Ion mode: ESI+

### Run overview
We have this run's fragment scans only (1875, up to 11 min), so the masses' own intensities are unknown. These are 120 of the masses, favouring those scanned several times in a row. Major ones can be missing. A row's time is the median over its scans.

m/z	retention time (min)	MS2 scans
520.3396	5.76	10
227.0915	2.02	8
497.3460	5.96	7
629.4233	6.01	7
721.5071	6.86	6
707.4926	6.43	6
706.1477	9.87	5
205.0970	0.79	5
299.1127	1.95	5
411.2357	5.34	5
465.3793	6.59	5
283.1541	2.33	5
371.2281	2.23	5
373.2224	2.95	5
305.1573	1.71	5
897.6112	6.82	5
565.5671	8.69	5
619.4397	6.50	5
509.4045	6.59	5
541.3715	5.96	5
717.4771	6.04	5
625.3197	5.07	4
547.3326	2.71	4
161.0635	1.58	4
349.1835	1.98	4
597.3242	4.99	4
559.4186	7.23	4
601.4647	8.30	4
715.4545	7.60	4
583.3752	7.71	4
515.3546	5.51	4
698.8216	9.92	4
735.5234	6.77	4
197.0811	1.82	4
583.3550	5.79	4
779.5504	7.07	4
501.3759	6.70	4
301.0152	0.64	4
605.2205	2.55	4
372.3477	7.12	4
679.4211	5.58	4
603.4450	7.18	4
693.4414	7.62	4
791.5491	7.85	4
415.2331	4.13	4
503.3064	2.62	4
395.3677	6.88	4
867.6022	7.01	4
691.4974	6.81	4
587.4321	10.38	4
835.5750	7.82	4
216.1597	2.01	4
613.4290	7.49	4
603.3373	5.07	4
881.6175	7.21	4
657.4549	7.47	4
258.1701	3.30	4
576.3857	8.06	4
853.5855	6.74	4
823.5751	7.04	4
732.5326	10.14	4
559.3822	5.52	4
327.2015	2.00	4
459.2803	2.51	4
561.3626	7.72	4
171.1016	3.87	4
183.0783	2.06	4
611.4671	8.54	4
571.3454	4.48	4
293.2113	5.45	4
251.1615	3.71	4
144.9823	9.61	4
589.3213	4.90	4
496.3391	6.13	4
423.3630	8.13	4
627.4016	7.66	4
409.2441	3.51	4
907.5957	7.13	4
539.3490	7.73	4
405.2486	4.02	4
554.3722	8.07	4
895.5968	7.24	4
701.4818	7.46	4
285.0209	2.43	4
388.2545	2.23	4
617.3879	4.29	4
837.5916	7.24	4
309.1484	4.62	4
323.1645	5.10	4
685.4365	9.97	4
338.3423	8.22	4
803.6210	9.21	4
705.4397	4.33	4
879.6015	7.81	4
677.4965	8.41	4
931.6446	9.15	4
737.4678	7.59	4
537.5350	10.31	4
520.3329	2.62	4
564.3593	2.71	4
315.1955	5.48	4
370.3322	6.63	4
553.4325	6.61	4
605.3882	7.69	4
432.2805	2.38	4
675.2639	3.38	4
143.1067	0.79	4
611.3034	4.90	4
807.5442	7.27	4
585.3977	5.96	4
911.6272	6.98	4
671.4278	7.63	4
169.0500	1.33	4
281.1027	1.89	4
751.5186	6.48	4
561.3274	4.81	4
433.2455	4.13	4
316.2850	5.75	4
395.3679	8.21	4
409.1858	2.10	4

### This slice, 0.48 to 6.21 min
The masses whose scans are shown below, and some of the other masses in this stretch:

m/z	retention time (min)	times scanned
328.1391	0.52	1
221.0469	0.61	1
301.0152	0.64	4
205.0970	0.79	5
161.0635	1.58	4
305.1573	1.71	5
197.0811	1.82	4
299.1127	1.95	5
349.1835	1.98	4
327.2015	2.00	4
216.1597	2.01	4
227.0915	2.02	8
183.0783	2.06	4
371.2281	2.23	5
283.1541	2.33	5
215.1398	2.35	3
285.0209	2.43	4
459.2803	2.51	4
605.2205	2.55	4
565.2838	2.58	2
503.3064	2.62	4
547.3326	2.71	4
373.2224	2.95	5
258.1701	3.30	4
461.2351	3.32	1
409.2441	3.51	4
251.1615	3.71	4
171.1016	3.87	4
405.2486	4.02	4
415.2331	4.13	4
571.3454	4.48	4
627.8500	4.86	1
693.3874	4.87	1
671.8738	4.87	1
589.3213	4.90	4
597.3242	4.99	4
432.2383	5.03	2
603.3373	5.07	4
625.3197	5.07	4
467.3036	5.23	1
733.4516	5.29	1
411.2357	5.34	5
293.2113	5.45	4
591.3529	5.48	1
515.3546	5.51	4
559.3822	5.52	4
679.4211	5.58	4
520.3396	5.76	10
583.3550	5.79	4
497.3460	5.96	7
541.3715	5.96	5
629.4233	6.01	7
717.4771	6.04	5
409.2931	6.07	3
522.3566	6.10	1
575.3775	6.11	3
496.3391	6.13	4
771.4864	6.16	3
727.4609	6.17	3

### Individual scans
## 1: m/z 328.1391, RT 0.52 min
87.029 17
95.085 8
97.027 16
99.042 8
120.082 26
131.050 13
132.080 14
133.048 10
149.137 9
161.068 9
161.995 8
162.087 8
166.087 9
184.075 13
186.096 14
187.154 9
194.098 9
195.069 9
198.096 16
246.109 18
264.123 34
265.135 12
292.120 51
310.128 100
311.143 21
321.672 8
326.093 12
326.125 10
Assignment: Ion C15H22NO7+, likely [M+H]+ of C15H21NO7; structure open.
Candidates for C15H21NO7 [M+H]+, with the chance of each:
- 0.15 O=CC(NC(Cc1ccccc1)C(=O)O)C(O)C(O)C(O)CO
- 0.85 not listed
Assigned peaks:
- 95.085 C7H11+
- 120.082 C8H10N+
- 132.080 C9H10N+ (C6H12O7 lost)
- 166.087 C9H12NO2+ (C6H10O5 lost)
- 184.075 C12H10NO+
- 264.123 C14H18NO4+ (CH2O2 + H2O lost)
- 310.128 C15H20NO6+ (H2O lost)

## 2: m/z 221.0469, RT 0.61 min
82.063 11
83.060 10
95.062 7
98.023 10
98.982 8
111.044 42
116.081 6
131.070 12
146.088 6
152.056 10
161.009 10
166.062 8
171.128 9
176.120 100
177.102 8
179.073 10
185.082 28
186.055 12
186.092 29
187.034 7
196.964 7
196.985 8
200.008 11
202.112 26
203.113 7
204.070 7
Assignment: Small ions: 83.060 C4H7N2+.

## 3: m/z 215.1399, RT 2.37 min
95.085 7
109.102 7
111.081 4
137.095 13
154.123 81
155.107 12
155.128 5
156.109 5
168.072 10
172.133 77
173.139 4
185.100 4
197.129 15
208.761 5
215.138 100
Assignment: Ion C10H19N2O3+, likely [M+H]+ of C10H18N2O3; structure open.
Candidates for C10H18N2O3 [M+H]+, with the chance of each:
- 0.38 Dethiobiotin, CC1NC(=O)NC1CCCCCC(=O)O
- 0.16 2-[1-[(carbamoylamino)methyl]cyclohexyl]acetic acid, NC(=O)NCC1(CC(=O)O)CCCCC1
- 0.46 not listed
Assigned peaks:
- 95.085 C7H11+ (C3H8N2O3 lost)
- 109.102 C8H13+ (C2H6N2O3 lost)
- 111.081 C7H11O+ (C3H8N2O2 lost)
- 154.123 C9H16NO+ (CH3NO2 lost)
- 155.107 C9H15O2+ (CH4N2O lost)
- 172.133 C9H18NO2+ (HNCO lost)
- 197.129 C10H17N2O2+ (H2O lost)
- 215.138 C10H19N2O3+ precursor

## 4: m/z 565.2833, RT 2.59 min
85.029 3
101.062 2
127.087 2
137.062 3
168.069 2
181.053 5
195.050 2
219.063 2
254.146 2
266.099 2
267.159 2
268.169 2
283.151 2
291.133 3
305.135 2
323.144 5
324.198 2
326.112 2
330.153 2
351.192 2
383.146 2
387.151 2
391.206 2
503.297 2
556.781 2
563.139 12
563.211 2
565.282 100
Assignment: Small ions: 127.087 C6H11N2O+, 85.029 C4H5O2+.

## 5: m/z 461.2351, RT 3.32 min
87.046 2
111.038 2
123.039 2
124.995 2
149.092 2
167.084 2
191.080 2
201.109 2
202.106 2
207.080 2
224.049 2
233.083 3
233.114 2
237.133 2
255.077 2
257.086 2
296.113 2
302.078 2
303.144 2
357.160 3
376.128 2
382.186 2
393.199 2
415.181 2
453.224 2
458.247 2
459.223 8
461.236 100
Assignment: Small ions: 149.092 C5H13N2O3+.

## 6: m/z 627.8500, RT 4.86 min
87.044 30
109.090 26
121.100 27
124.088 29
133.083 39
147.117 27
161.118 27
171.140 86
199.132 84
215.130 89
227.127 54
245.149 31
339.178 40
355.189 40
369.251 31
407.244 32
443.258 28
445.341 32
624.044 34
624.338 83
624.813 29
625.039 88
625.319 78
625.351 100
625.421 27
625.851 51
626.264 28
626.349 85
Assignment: Small ions: 161.118 C8H17O3+, 147.117 C11H15+, 87.044 C4H7O2+.

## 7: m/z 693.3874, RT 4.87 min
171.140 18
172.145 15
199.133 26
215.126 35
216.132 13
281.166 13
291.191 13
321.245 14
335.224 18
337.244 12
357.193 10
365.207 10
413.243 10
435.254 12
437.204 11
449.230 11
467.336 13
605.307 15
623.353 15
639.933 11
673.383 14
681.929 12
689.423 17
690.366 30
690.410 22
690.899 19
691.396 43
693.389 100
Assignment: Precursor loses HF to 673.383.

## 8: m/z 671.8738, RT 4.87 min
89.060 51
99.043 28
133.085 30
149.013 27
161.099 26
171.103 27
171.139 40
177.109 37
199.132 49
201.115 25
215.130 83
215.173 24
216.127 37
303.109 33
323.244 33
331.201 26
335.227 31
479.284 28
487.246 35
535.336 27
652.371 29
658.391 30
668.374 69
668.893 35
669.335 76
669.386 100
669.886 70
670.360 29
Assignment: Small ions: 171.139 C10H19O2+, 89.060 C4H9O2+. Possible markers: 89.060 (polyethylene glycol unit).

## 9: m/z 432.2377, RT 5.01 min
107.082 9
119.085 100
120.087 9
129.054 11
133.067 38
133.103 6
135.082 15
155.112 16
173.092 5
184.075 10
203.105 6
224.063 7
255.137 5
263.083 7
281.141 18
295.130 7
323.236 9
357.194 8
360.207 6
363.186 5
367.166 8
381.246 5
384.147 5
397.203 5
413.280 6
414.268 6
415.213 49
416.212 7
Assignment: The ion is C24H34NO6+.
Assigned peaks:
- 119.085 C9H11+
- 129.054 C6H9O3+
- 255.137 C17H19O2+ (C7H15NO4 lost)
- 281.141 C18H19NO2+•
- 323.236 C23H31O+ (CH3NO5 lost)
- 397.203 C24H29O5+ (H2O + NH3 lost)
- 415.213 C24H31O6+ (NH3 lost)

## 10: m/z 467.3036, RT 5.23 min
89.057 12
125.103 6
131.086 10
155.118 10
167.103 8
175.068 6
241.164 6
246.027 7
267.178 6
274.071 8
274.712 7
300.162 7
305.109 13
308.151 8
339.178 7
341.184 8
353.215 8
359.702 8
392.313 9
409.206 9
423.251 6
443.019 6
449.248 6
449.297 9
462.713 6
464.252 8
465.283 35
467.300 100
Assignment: Small ions: 155.118 C8H15N2O+, 131.086 C10H11+.

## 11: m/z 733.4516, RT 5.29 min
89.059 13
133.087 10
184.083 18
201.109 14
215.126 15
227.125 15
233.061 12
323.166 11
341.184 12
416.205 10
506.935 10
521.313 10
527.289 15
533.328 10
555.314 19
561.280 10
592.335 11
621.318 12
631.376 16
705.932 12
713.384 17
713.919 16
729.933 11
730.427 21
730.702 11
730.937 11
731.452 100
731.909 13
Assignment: Small ions: 133.087 C6H13O3+, 89.059 C4H9O2+.

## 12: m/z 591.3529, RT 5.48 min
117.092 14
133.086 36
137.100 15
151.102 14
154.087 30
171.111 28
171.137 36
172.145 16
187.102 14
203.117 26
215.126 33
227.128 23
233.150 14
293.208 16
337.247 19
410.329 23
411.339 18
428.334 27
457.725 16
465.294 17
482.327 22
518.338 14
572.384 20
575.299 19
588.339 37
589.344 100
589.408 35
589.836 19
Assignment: Small ions: 154.087 C8H12NO2+, 133.086 C6H13O3+. Possible markers: 133.086 (polyethylene glycol unit).

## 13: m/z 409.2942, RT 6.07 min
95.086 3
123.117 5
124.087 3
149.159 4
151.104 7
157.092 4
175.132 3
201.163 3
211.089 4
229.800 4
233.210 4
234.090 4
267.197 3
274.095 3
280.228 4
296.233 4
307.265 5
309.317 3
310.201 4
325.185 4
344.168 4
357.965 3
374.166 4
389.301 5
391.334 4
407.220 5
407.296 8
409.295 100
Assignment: Ion formula probably C24H41O5+.

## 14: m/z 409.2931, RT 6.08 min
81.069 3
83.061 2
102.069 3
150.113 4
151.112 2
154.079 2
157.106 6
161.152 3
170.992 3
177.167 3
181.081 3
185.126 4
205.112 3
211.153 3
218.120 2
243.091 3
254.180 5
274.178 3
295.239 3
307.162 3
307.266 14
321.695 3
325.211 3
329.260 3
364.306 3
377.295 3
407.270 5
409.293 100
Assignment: Small ions: 151.112 C10H15O+.

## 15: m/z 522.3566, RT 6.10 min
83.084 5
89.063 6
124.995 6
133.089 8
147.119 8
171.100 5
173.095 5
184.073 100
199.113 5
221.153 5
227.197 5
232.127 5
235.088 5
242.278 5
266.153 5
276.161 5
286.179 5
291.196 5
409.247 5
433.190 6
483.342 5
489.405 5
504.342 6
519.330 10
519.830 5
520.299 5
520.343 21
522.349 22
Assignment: The ion is C26H53NO7P+. Class: Glycerophospholipids.
Assigned peaks:
- 184.073 C5H15NO4P+
- 221.153 C14H21O2+
- 286.179 C11H29NO5P+
- 522.349 C26H53NO7P+ precursor

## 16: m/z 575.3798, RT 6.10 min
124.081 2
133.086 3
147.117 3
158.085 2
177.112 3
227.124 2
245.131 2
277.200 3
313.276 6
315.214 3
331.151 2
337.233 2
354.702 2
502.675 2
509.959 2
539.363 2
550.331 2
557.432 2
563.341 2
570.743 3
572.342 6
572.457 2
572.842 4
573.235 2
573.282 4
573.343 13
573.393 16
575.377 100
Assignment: Small ions: 147.117 C11H15+, 133.086 C6H13O3+. Possible markers: 133.086 (polyethylene glycol unit).

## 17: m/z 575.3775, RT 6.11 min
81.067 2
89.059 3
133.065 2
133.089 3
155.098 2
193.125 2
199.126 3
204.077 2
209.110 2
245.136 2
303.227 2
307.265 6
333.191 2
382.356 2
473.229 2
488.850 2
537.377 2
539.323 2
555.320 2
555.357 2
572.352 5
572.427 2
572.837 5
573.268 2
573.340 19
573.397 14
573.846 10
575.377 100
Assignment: Ion formula probably C28H56NaO10+. A better scan would help confirm this.

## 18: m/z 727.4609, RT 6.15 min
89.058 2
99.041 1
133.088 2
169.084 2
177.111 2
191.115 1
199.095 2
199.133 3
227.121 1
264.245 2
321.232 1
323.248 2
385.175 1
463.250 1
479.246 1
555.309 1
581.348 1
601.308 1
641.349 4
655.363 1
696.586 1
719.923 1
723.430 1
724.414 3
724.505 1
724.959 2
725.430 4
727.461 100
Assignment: Ion formula probably C39H67O12+. A better scan would help confirm this.

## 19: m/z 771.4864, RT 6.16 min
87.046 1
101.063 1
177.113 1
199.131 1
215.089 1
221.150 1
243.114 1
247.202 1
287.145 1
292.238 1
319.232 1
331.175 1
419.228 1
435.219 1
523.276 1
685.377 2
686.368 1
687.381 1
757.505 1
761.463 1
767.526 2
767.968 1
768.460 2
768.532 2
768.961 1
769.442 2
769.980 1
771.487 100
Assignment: Ion formula probably C41H71O13+. A better scan would help confirm this.

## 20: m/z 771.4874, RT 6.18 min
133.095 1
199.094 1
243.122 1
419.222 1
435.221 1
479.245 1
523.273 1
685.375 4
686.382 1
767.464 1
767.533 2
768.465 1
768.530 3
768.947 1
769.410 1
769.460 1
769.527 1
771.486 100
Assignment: Ion formula probably C41H71O13+. A better scan would help confirm this.

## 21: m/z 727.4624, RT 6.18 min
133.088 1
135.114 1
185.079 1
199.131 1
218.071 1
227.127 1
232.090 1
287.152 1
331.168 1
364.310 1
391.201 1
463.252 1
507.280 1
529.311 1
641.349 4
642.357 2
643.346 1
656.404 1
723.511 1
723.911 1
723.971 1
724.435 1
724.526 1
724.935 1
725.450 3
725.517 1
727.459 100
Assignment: Ion formula probably C39H67O12+. A better scan would help confirm this.

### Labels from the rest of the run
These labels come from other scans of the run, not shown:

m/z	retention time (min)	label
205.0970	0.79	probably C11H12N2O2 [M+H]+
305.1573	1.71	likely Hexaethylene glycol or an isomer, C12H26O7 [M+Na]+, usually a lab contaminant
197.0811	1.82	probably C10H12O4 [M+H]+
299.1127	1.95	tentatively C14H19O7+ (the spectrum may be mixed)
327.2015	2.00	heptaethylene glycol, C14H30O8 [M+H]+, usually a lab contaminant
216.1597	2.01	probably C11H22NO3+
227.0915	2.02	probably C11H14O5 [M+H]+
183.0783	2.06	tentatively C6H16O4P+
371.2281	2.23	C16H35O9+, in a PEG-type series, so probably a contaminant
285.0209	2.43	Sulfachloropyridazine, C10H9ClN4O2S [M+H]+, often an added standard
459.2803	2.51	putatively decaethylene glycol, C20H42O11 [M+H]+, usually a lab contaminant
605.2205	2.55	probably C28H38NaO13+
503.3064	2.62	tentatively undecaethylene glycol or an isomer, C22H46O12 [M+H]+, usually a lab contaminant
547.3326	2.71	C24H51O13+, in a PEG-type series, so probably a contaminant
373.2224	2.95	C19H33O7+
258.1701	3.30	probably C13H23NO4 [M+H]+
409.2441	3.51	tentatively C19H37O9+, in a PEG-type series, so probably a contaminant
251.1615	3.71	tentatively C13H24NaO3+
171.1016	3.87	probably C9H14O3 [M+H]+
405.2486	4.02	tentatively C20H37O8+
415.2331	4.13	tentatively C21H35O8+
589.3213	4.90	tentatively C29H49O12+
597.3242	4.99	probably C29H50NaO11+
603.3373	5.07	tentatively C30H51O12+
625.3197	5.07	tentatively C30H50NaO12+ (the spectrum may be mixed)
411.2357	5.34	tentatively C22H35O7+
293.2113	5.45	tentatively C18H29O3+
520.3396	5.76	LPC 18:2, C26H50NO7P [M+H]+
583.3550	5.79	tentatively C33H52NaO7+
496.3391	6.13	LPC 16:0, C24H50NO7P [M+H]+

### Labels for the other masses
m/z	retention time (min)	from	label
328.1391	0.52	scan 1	probably C15H21NO7 [M+H]+
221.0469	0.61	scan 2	unknown
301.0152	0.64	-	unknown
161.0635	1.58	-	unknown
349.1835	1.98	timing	probably [M+Na]+ of the molecule that gives 327.2015 (heptaethylene glycol), usually a lab contaminant
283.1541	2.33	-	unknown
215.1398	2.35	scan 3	probably C10H18N2O3 [M+H]+
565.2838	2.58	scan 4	unknown
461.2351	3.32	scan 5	unknown
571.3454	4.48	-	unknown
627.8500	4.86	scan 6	unknown
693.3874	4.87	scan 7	unknown
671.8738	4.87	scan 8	unknown
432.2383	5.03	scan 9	C24H34NO6+
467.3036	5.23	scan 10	unknown
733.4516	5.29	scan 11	unknown
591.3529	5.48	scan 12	unknown
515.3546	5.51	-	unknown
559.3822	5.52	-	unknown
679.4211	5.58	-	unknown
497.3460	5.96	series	likely an ethoxylated polymer, one of a series 44.026 Da apart in neutral mass
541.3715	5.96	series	likely an ethoxylated polymer, one of a series 44.026 Da apart in neutral mass
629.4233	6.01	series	likely an ethoxylated polymer, one of a series 44.026 Da apart in neutral mass
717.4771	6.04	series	likely an ethoxylated polymer, one of a series 44.026 Da apart in neutral mass
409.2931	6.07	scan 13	tentatively C24H41O5+
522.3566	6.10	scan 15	C26H53NO7P+
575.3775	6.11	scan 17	tentatively C28H56NaO10+
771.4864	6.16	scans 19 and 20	tentatively C41H71O13+, in a PEG-type series, so probably a contaminant
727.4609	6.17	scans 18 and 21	tentatively C39H67O12+, in a PEG-type series, so probably a contaminant

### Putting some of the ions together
- At 2.00 min, 2 masses probably come from one molecule, heptaethylene glycol (C14H30O8), usually a lab contaminant: 327.2015 [M+H]+ and 349.1835 [M+Na]+.